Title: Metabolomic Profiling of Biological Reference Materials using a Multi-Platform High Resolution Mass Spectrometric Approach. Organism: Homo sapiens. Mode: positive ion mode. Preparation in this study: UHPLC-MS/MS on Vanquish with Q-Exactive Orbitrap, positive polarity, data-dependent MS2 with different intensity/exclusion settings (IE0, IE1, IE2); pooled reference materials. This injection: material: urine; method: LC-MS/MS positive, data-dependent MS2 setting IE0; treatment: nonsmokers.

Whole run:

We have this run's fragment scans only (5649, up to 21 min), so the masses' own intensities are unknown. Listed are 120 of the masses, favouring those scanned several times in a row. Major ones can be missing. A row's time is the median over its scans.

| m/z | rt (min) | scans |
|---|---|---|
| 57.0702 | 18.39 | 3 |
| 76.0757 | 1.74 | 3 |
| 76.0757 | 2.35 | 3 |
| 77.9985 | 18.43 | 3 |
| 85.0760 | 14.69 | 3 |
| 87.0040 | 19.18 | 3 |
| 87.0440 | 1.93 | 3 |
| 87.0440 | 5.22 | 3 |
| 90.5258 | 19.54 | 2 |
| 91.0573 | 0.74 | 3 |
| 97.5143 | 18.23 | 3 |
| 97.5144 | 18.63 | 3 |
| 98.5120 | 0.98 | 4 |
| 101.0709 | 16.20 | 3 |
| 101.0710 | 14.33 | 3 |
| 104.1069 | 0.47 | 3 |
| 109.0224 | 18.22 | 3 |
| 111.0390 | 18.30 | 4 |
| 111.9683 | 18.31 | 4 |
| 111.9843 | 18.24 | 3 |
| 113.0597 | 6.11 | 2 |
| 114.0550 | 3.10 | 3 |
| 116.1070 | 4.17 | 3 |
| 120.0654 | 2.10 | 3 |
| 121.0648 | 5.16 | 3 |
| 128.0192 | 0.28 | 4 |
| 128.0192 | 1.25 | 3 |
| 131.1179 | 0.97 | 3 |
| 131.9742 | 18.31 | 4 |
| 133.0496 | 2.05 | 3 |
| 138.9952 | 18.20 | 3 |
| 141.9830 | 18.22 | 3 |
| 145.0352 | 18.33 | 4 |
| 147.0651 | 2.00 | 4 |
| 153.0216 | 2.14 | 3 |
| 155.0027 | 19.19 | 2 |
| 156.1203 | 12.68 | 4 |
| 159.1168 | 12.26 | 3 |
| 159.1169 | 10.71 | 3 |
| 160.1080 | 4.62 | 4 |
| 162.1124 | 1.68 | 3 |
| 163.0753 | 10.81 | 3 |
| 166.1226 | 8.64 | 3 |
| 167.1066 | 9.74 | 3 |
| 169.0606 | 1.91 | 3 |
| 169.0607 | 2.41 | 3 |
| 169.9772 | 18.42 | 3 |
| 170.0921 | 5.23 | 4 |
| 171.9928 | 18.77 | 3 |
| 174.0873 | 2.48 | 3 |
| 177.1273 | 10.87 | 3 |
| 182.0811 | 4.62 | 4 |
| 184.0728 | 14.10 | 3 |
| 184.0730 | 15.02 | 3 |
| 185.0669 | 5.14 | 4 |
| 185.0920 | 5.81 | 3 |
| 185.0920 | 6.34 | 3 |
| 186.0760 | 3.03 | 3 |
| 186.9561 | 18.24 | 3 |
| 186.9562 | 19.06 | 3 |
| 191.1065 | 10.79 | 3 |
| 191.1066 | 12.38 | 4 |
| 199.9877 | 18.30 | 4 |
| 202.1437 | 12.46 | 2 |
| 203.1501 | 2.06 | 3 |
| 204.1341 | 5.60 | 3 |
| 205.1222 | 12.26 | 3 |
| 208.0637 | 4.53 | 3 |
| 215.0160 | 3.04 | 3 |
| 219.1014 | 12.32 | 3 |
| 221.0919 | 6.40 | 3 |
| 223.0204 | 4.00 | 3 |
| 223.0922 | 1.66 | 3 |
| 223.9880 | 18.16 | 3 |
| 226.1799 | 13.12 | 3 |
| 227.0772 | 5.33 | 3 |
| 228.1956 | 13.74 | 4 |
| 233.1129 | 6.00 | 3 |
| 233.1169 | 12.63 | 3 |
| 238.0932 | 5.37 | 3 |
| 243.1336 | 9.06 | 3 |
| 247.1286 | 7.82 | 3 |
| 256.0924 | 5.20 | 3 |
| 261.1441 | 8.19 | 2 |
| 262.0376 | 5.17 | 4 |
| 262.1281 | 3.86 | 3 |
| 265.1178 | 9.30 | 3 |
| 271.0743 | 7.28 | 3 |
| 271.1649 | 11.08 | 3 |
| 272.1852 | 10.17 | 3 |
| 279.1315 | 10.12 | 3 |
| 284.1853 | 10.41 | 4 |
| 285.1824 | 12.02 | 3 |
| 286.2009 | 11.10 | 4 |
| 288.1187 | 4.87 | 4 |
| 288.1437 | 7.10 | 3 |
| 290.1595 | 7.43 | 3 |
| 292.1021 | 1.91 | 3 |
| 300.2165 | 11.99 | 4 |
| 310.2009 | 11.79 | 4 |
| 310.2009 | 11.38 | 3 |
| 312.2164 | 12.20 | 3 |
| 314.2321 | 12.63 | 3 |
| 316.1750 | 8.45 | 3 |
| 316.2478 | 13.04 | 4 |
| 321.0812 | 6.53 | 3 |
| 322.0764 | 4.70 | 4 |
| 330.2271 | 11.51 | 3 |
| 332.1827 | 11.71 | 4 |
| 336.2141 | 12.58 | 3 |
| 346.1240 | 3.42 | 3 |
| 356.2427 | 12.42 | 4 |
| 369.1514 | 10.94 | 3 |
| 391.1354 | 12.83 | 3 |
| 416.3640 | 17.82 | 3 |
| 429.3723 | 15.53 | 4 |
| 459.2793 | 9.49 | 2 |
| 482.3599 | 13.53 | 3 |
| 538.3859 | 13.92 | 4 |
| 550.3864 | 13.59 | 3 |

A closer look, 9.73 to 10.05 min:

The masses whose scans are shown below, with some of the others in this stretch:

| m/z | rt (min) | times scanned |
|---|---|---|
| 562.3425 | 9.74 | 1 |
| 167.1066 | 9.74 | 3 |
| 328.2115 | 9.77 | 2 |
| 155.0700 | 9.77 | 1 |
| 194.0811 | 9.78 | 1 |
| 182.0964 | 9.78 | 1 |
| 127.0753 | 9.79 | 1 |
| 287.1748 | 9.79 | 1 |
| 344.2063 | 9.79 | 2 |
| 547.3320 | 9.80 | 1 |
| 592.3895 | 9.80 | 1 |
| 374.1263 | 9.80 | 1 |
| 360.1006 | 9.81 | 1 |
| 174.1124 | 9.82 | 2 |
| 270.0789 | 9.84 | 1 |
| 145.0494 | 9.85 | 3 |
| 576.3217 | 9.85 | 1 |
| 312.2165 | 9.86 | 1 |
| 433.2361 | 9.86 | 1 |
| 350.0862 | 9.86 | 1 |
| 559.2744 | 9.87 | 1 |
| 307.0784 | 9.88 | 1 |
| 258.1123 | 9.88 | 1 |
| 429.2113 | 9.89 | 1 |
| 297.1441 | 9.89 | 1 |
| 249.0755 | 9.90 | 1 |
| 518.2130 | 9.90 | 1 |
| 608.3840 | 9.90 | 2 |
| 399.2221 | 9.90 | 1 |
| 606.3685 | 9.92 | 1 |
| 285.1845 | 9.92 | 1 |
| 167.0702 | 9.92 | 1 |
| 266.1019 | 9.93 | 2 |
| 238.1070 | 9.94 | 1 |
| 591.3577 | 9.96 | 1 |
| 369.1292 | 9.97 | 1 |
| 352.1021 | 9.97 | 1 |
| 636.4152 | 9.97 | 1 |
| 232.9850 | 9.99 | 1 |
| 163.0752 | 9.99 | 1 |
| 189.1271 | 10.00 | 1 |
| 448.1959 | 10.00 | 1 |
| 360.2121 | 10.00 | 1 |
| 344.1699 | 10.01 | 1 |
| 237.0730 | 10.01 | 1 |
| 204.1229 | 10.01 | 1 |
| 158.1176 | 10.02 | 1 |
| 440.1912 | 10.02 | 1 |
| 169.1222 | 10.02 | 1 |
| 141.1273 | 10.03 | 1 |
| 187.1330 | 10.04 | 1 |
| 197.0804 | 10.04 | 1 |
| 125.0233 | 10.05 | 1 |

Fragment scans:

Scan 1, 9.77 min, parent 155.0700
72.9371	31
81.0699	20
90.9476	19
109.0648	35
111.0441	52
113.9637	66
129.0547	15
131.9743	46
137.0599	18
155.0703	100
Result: Ion formula C8H11O3+; adduct and structure open.
Fragment ions:
  155.0703 = precursor
  137.0599 = C8H9O2+
  129.0547 = C6H9O3+
  111.0441 = C6H7O2+
  109.0648 = C7H9O+
  81.0699 = C6H9+

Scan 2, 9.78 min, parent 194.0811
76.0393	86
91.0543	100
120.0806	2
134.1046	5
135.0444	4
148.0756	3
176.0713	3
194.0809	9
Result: Phenylacetylglycine, O=C(O)CNC(=O)Cc1ccccc1; C10H11NO3, [M+H]+. No standard was run. Class: Carboxylic acids and derivatives.
Possible structures for C10H11NO3 [M+H]+ (probability):
  Phenylacetylglycine, O=C(O)CNC(=O)Cc1ccccc1, p=0.92
  something else, p=0.08
Fragment ions:
  194.0809 = precursor
  91.0543 = C7H7+ benzyl/tropylium
  76.0393 = C2H6NO2+

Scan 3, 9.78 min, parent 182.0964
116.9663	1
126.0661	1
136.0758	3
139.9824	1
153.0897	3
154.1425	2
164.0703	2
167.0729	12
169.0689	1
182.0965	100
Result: C13H12N+; most likely C13H11N as [M+H]+. No structure assigned. Class: Indoles and derivatives.
Fragment ions:
  182.0965 = precursor
  167.0729 = C12H9N+•

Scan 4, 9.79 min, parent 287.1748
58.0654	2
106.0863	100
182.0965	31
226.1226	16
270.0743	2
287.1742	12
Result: C17H23N2O2+; most likely C17H22N2O2 as [M+H]+. No structure assigned.
Possible structures for C17H22N2O2 [M+H]+ (probability):
  CC(OCC[N+](C)(C)[O-])(c1ccccc1)c1ccccn1, p=0.48
  something else, p=0.52
Fragment ions:
  287.1742 = precursor
  226.1226 = C15H16NO+
  182.0965 = C13H12N+
  106.0863 = C4H12NO2+

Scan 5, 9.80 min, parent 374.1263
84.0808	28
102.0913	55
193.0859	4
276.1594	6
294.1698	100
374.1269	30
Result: C16H24NO7S+; most likely C16H23NO7S as [M+H]+. No structure assigned.
Possible structures for C16H23NO7S [M+H]+ (probability):
  O=C(CCCCc1ccc(O)c(OS(=O)(=O)O)c1)N1CCC(O)CC1, p=0.46
  O=C(CCCCc1ccc(O)c(OS(=O)(=O)O)c1)N1CCCC(O)C1 (in silico), p=0.03
  something else, p=0.51
Fragment ions:
  374.1269 = precursor
  294.1698 = C16H24NO4+
  276.1594 = C16H22NO3+
  193.0859 = C11H13O3+
  102.0913 = C5H12NO+
  84.0808 = C5H10N+

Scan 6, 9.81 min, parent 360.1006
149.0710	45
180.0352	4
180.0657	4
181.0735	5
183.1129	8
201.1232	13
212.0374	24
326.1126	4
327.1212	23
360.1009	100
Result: Formula C17H17N3O4S, ion [M+H]+. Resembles Omeprazole sulfide 5-carboxylic acid (COc1ccc2[nH]c(SCc3ncc(C(=O)O)c(OC)c3C)nc2c1) but not peak for peak; possibly an isomer.
Fragment ions:
  360.1009 = precursor
  327.1212 = C17H17N3O4+•
  326.1126 = C17H16N3O4+
  212.0374 = C9H10NO3S+
  181.0735 = C9H11NO3+•
  180.0657 = C9H10NO3+
  149.0710 = C8H9N2O+

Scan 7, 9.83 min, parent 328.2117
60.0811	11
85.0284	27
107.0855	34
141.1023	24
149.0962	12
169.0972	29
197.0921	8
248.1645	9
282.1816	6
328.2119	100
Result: Level 3: CAR 10:2;O | C17H29NO5 | [M+H]+.
Fragment ions:
  328.2119 = precursor
  282.1816 = C16H26O4+•
  248.1645 = C15H22NO2+
  149.0962 = C10H13O+
  107.0855 = C8H11+
  85.0284 = C4H5O2+
  60.0811 = C3H10N+

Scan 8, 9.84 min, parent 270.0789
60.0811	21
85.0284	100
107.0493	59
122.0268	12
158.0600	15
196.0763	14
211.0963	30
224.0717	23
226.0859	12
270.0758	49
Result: Ion formula probably C12H16NO4S+.
Fragment ions:
  211.0963 = C11H15O4+
  158.0600 = C10H8NO+
  122.0268 = C3H8NO2S+
  107.0493 = C7H7O+
  85.0284 = C4H5O2+
  60.0811 = C3H10N+

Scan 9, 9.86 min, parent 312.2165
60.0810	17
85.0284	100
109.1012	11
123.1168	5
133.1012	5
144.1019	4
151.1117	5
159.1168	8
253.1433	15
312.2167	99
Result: Fragments are those of a acylcarnitine. Mass fits CAR 10:2, C17H29NO4, as [M+H]+. Double-bond position and branching are not determined.
Fragment ions:
  312.2167 = precursor
  253.1433 = C14H21O4+
  159.1168 = C12H15+
  151.1117 = C10H15O+
  144.1019 = C7H14NO2+
  133.1012 = C10H13+
  123.1168 = C9H15+
  109.1012 = C8H13+
  85.0284 = C4H5O2+
  60.0810 = C3H10N+

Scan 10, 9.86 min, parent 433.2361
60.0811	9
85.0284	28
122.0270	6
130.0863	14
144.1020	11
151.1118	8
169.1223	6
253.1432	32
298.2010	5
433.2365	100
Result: C20H37N2O6S+; most likely C20H36N2O6S as [M+H]+. No structure assigned.
Possible structures for C20H36N2O6S [M+H]+ (probability):
  CCCCCC=CC(CC(=O)OC(CC(=O)[O-])C[N+](C)(C)C)SCC(N)C(=O)O (in silico), p=0.14
  CCCCCC=CC(CC(=O)OC(CCC(=O)[O-])[N+](C)(C)C)SCC(N)C(=O)O (in silico), p=0.03
  something else, p=0.83
Fragment ions:
  433.2365 = precursor
  298.2010 = C16H28NO4+
  253.1432 = C14H21O4+
  169.1223 = C10H17O2+
  151.1118 = C10H15O+
  144.1020 = C7H14NO2+
  130.0863 = C6H12NO2+
  122.0270 = C3H8NO2S+
  85.0284 = C4H5O2+
  60.0811 = C3H10N+

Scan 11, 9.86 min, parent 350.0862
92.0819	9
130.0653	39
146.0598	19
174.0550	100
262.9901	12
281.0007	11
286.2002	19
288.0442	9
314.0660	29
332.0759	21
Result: Ion formula probably C16H16NO8+.
Fragment ions:
  332.0759 = C16H14NO7+
  314.0660 = C16H12NO6+
  174.0550 = C10H8NO2+
  146.0598 = C9H8NO+
  130.0653 = C9H8N+

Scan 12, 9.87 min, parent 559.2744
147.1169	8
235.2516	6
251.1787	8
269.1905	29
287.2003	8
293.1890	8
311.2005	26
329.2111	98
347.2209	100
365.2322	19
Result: Ion formula C27H43O12+; adduct and structure open. Class: Steroids and steroid derivatives.
Fragment ions:
  365.2322 = C21H33O5+
  347.2209 = C21H31O4+
  329.2111 = C21H29O3+
  293.1890 = C21H25O+
  287.2003 = C19H27O2+
  269.1905 = C19H25O+
  251.1787 = C19H23+
  147.1169 = C11H15+

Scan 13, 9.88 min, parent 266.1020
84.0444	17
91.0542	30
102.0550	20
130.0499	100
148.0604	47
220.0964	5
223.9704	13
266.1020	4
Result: [M+H]+ of N-Phenylacetylglutamic acid (C13H15NO5); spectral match. O=C(O)CCC(NC(=O)Cc1ccccc1)C(=O)O. (Carboxylic acids and derivatives).
Fragment ions:
  266.1020 = precursor
  220.0964 = C12H14NO3+
  148.0604 = C5H10NO4+ (*NC(CCC(=O)O)C(=O)O)
  130.0499 = C5H8NO3+
  102.0550 = C4H8NO2+
  91.0542 = C7H7+ benzyl/tropylium
  84.0444 = C4H6NO+

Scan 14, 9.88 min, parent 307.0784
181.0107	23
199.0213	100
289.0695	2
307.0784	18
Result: Tentatively P-cresol glucuronide, Cc1ccc(OC2OC(C(=O)O)C(O)C(O)C2O)cc1 or a related isomer (C13H16O7, [M+Na]+). Class: Organooxygen compounds.
Possible structures for C13H16O7 [M+Na]+ (probability):
  P-cresol glucuronide, Cc1ccc(OC2OC(C(=O)O)C(O)C(O)C2O)cc1, p=0.48
  3,4,5-trihydroxy-6-(3-methylphenoxy)oxane-2-carboxylic acid, Cc1cccc(OC2OC(C(=O)O)C(O)C(O)C2O)c1 (in silico), p=0.03
  something else, p=0.49
Fragment ions:
  307.0784 = precursor
  199.0213 = C6H8NaO6+
  181.0107 = C6H6NaO5+

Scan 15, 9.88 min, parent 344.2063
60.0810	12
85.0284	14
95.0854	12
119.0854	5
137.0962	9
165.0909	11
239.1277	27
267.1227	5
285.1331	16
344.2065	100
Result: Lipid: CAR 10:2;O2 (C17H29NO6, [M+H]+).
Fragment ions:
  344.2065 = precursor
  285.1331 = C14H21O6+
  267.1227 = C14H19O5+
  239.1277 = C13H19O4+
  165.0909 = C10H13O2+
  137.0962 = C9H13O+
  119.0854 = C9H11+
  95.0854 = C7H11+
  85.0284 = C4H5O2+
  60.0810 = C3H10N+

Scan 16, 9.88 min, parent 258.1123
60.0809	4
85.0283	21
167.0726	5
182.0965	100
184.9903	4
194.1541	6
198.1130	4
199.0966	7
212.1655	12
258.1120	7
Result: Ion formula probably C15H16NO3+.
Fragment ions:
  258.1120 = precursor
  182.0965 = C13H12N+
  85.0283 = C4H5O2+

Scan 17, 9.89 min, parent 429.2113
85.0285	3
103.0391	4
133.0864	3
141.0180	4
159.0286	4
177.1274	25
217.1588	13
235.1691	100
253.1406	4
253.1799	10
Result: C21H33O9+; most likely C21H32O9 as [M+H]+. No structure assigned.
Fragment ions:
  253.1799 = C15H25O3+
  235.1691 = C15H23O2+
  217.1588 = C15H21O+
  177.1274 = C12H17O+
  159.0286 = C6H7O5+
  141.0180 = C6H5O4+
  103.0391 = C4H7O3+

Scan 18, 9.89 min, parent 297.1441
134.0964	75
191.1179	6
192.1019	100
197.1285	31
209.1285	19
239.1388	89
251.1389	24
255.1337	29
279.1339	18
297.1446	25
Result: C14H21N2O5+; most likely C14H20N2O5 as [M+H]+. No structure assigned. Class: Carboxylic acids and derivatives.
Possible structures for C14H20N2O5 [M+H]+ (probability):
  CC(=O)NC(CCCCn1cccc1C(=O)CO)C(=O)O (in silico), p=0.11
  CC(=O)NC(CCCCn1c(C=O)ccc1CO)C(=O)O (in silico), p=0.03
  something else, p=0.86
Fragment ions:
  297.1446 = precursor
  279.1339 = C14H19N2O4+
  255.1337 = C12H19N2O4+
  251.1389 = C13H19N2O3+
  239.1388 = C12H19N2O3+
  209.1285 = C11H17N2O2+
  197.1285 = C10H17N2O2+
  192.1019 = C11H14NO2+
  191.1179 = C11H15N2O+
  134.0964 = C9H12N+

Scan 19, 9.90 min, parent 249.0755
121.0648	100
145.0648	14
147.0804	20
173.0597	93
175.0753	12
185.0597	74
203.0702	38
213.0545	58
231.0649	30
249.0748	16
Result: Ion formula C13H13O5+; adduct and structure open.
Fragment ions:
  249.0748 = precursor
  231.0649 = C13H11O4+
  213.0545 = C13H9O3+
  203.0702 = C12H11O3+
  185.0597 = C12H9O2+
  175.0753 = C11H11O2+
  173.0597 = C11H9O2+
  147.0804 = C10H11O+
  145.0648 = C10H9O+
  121.0648 = C8H9O+

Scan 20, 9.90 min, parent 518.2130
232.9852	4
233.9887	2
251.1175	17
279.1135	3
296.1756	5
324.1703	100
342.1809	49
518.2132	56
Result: Losses from the precursor: C6H8O6 to 342.1809. Formula candidates: C25H32N3O9+ 0.52. Top candidate: [M+H]+ of C25H31N3O9. If C25H32N3O9+: assigned ions: 342.1809 C19H24N3O3+, 324.1703 C19H22N3O2+, 296.1756 C18H22N3O+, 251.1175 C16H15N2O+.

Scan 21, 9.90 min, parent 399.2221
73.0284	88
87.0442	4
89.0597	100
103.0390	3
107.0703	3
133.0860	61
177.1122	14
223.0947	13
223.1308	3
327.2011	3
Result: C17H35O10+; most likely C17H34O10 as [M+H]+. No structure assigned.
Possible structures for C17H34O10 [M+H]+ (probability):
  O=COCCOCCOCCOCCOCCOCCOCCOCCO (in silico), p=0.17
  O=C(O)CCOCCOCCOCCOCCOCCOCCOCCO, p=0.15
  something else, p=0.68
Fragment ions:
  177.1122 = C8H17O4+
  133.0860 = C6H13O3+
  89.0597 = C4H9O2+
  87.0442 = C4H7O2+
  73.0284 = C3H5O2+

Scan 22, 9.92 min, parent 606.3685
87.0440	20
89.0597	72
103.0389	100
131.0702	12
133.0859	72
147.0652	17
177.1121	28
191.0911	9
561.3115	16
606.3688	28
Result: C26H56NO14+; most likely C26H52O14 as [M+NH4]+. No structure assigned.
Possible structures for C26H52O14 [M+NH4]+ (probability):
  CCOC(=O)COCCOCCOCCOCCOCCOCCOCCOCCOCCOCCOCCO (in silico), p=0.11
  COC(=O)CCOCCOCCOCCOCCOCCOCCOCCOCCOCCOCCOCCO, p=0.06
  something else, p=0.83
Fragment ions:
  606.3688 = precursor
  561.3115 = C24H49O14+
  191.0911 = C8H15O5+
  177.1121 = C8H17O4+
  147.0652 = C6H11O4+
  133.0859 = C6H13O3+
  131.0702 = C6H11O3+
  103.0389 = C4H7O3+
  89.0597 = C4H9O2+
  87.0440 = C4H7O2+

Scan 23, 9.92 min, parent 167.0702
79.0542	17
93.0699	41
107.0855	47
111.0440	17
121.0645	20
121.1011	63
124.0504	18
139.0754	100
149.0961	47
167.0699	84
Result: C9H11O3+; most likely C9H10O3 as [M+H]+. No structure assigned.
Possible structures for C9H10O3 [M+H]+ (probability):
  3-phenyllactic acid, O=C(O)C(O)Cc1ccccc1, p=0.05
  COC(C(=O)O)c1ccccc1, p=0.05
  something else, p=0.90
Fragment ions:
  167.0699 = precursor
  139.0754 = C8H11O2+
  121.0645 = C8H9O+
  111.0440 = C6H7O2+
  93.0699 = C7H9+
  79.0542 = C6H7+

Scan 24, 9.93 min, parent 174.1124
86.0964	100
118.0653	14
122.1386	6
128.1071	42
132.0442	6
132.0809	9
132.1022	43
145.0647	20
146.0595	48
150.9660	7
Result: Tentatively N-acetyl-l-leucine, CC(=O)NC(CC(C)C)C(=O)O or a related isomer (C8H15NO3, [M+H]+). Class: Carboxylic acids and derivatives.
Fragment ions:
  132.1022 = C6H14NO2+
  128.1071 = C7H14NO+
  86.0964 = C5H12N+

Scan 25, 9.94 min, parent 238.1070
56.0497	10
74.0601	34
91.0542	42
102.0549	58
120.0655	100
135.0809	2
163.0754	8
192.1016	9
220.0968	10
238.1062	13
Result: [M+H]+ of C12H15NO4; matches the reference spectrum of CC(O)C(NC(=O)Cc1ccccc1)C(=O)O. No standard was run, so an isomer is possible.
Fragment ions:
  238.1062 = precursor
  220.0968 = C12H14NO3+
  192.1016 = C11H14NO2+
  120.0655 = C4H10NO3+ (*NC(C(=O)O)C(C)O)
  102.0549 = C4H8NO2+
  91.0542 = C7H7+ benzyl/tropylium
  74.0601 = C3H8NO+
  56.0497 = C3H6N+

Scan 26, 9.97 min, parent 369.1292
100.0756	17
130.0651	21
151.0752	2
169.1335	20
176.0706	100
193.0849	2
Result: C16H21N2O8+; most likely C16H17NO8 as [M+NH4]+. No structure assigned.
Possible structures for C16H17NO8 [M+NH4]+ (probability):
  Indolylacetylglucuronide, O=C(Cc1c[nH]c2ccccc12)OC1OC(C(=O)O)C(O)C(O)C1O, p=0.18
  O=C(O)Cc1cn(C2OC(C(=O)O)C(O)C(O)C2O)c2ccccc12 (in silico), p=0.04
  something else, p=0.78
Fragment ions:
  176.0706 = C10H10NO2+
  169.1335 = C9H17N2O+
  130.0651 = C9H8N+
  100.0756 = C5H10NO+

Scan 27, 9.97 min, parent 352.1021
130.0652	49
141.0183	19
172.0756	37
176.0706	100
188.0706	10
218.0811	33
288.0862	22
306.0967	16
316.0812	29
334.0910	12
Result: Ion formula C16H18NO8+; adduct and structure open.
Fragment ions:
  334.0910 = C16H16NO7+
  316.0812 = C16H14NO6+
  306.0967 = C15H16NO6+
  288.0862 = C15H14NO5+
  218.0811 = C12H12NO3+
  188.0706 = C11H10NO2+
  176.0706 = C10H10NO2+
  172.0756 = C11H10NO+
  141.0183 = C6H5O4+
  130.0652 = C9H8N+

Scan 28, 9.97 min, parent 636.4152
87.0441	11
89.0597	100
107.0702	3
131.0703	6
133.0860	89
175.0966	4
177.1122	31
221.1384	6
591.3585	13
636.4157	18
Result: C28H62NO14+; most likely C28H58O14 as [M+NH4]+. No structure assigned. Class: Organooxygen compounds.
Possible structures for C28H58O14 [M+NH4]+ (probability):
  CCOCCOCCOCCOCCOCCOCCOCCOCCOCCOCCOCCOCCOCCO, p=0.19
  OCCOCCOCCOCCOCCOCCOCCCCOCCOCCOCCOCCOCCOCCO (in silico), p=0.13
  something else, p=0.68
Fragment ions:
  636.4157 = precursor
  591.3585 = C26H55O14+
  221.1384 = C10H21O5+
  177.1122 = C8H17O4+
  133.0860 = C6H13O3+
  131.0703 = C6H11O3+
  89.0597 = C4H9O2+
  87.0441 = C4H7O2+

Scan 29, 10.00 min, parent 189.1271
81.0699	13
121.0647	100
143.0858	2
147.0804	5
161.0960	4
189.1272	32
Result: Ion formula C13H17O+; adduct and structure open. Class: Phenol ethers.
Fragment ions:
  189.1272 = precursor
  161.0960 = C11H13O+
  147.0804 = C10H11O+
  121.0647 = C8H9O+
  81.0699 = C6H9+

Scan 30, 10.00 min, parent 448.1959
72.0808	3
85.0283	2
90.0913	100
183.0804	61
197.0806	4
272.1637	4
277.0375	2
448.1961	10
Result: Ion formula probably C23H30NO8+.
Fragment ions:
  448.1961 = precursor
  183.0804 = C13H11O+
  90.0913 = C4H12NO+

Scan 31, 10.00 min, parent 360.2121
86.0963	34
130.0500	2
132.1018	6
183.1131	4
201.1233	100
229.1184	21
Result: Tentatively Asp-Ile-Ile, CCC(C)C(NC(=O)C(NC(=O)C(N)CC(=O)O)C(C)CC)C(=O)O or a related isomer (C16H29N3O6, [M+H]+).
Fragment ions:
  229.1184 = C10H17N2O4+
  201.1233 = C9H17N2O3+
  183.1131 = C9H15N2O2+
  132.1018 = C6H14NO2+
  86.0963 = C5H12N+

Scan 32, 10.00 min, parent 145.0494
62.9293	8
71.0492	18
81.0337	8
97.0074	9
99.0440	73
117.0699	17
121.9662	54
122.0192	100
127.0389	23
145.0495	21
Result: Ion formula C6H9O4+; adduct and structure open.

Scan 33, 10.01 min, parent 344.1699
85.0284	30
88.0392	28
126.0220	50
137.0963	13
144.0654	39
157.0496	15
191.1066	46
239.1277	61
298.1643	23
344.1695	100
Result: Losses from the precursor: CH2O2 to 298.1643. Small ions: 157.0496 C7H9O4+, 144.0654 C6H10NO3+, 137.0963 C9H13O+, 88.0392 C3H6NO2+, 85.0284 C4H5O2+.

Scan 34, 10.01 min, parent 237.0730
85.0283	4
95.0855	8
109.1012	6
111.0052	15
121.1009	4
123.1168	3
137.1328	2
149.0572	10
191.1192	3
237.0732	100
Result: C10H14NaO5+; most likely C10H14O5 as [M+Na]+. No structure assigned.
Fragment ions:
  237.0732 = precursor
  149.0572 = C7H10NaO2+
  111.0052 = C3H4NaO3+
  109.1012 = C8H13+
  95.0855 = C7H11+
  85.0283 = C4H5O2+

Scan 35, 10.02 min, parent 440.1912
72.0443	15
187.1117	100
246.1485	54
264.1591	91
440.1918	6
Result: Ion formula C21H30NO9+; adduct and structure open. Class: Organooxygen compounds.
Fragment ions:
  440.1918 = precursor
  264.1591 = C15H22NO3+
  246.1485 = C15H20NO2+
  187.1117 = C13H15O+
  72.0443 = C3H6NO+

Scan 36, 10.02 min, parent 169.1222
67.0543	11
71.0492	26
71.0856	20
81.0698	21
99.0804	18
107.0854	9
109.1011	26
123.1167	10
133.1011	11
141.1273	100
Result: Ion formula C10H17O2+; adduct and structure open.
Fragment ions:
  141.1273 = C9H17O+
  133.1011 = C10H13+
  123.1167 = C9H15+
  109.1011 = C8H13+
  107.0854 = C8H11+
  99.0804 = C6H11O+
  81.0698 = C6H9+
  71.0856 = C5H11+
  71.0492 = C4H7O+
  67.0543 = C5H7+

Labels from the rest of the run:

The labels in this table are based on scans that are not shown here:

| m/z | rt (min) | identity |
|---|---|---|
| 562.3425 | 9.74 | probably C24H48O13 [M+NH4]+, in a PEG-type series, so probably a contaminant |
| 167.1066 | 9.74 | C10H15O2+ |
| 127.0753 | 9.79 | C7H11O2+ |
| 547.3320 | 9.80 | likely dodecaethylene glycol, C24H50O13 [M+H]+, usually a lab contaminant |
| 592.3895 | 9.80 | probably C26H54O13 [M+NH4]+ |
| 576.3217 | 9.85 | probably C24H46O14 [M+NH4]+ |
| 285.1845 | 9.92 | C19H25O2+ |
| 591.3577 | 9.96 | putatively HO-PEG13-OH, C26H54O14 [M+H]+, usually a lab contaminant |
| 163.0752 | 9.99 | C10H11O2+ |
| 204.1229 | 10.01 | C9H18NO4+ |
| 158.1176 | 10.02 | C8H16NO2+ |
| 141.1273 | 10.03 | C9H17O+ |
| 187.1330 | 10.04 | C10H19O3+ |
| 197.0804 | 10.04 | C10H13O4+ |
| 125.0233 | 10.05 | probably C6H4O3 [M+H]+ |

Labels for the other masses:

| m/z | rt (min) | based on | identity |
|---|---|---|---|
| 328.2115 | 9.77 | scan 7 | CAR 10:2;O, C17H29NO5 [M+H]+ |
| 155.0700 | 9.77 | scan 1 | C8H11O3+ |
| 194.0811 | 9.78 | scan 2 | Phenylacetylglycine, C10H11NO3 [M+H]+ |
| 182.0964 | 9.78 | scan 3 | probably C13H11N [M+H]+ |
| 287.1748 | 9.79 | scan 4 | probably C17H22N2O2 [M+H]+ |
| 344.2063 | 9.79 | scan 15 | CAR 10:2;O2, C17H29NO6 [M+H]+ |
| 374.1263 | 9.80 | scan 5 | probably C16H23NO7S [M+H]+ |
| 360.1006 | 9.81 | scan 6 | tentatively Omeprazole sulfide 5-carboxylic acid or an isomer, C17H17N3O4S [M+H]+ |
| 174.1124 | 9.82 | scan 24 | tentatively N-acetyl-l-leucine or an isomer, C8H15NO3 [M+H]+ |
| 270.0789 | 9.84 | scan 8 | tentatively C12H16NO4S+ |
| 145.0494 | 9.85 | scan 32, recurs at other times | probably C6H9O4+ (perhaps background, or a peak's tail) |
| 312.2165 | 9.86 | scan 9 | CAR 10:2, C17H29NO4 [M+H]+ |
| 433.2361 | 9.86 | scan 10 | probably C20H36N2O6S [M+H]+ |
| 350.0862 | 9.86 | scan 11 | tentatively C16H16NO8+ |
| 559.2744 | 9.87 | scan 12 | C27H43O12+ |
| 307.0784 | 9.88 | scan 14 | tentatively P-cresol glucuronide or an isomer, C13H16O7 [M+Na]+ |
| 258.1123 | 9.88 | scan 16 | tentatively C15H16NO3+ |
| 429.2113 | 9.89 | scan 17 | probably C21H32O9 [M+H]+ |
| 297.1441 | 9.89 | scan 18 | probably C14H20N2O5 [M+H]+ |
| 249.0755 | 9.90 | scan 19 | C13H13O5+ |
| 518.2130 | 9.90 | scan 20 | no label |
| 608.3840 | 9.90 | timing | probably [M+NH4]+ of the molecule that gives 591.3577 (putatively HO-PEG13-OH), usually a lab contaminant |
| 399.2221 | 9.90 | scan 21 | probably C17H34O10 [M+H]+ |
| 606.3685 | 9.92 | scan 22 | probably C26H52O14 [M+NH4]+, in a PEG-type series, so probably a contaminant |
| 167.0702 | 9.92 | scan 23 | probably C9H10O3 [M+H]+ |
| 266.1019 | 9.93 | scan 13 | putatively N-Phenylacetylglutamic acid, C13H15NO5 [M+H]+ |
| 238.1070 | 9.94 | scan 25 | putatively CC(O)C(NC(=O)Cc1ccccc1)C(=O)O, C12H15NO4 [M+H]+ |
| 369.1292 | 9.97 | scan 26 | probably C16H17NO8 [M+NH4]+ |
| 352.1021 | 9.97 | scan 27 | C16H18NO8+ |
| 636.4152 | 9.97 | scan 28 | probably C28H58O14 [M+NH4]+ |
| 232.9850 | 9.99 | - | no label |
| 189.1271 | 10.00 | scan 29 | C13H17O+ |
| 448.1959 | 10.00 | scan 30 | tentatively C23H30NO8+ |
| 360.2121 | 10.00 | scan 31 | tentatively Asp-Ile-Ile or an isomer, C16H29N3O6 [M+H]+ |
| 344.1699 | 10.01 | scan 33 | no label |
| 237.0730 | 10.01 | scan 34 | probably C10H14O5 [M+Na]+ |
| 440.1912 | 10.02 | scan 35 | C21H30NO9+ |
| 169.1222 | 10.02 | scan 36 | C10H17O2+ |

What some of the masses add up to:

- At 9.96 min, 2 masses probably come from one molecule, putatively HO-PEG13-OH (C26H54O14), usually a lab contaminant: 591.3577 [M+H]+ and 608.3840 [M+NH4]+.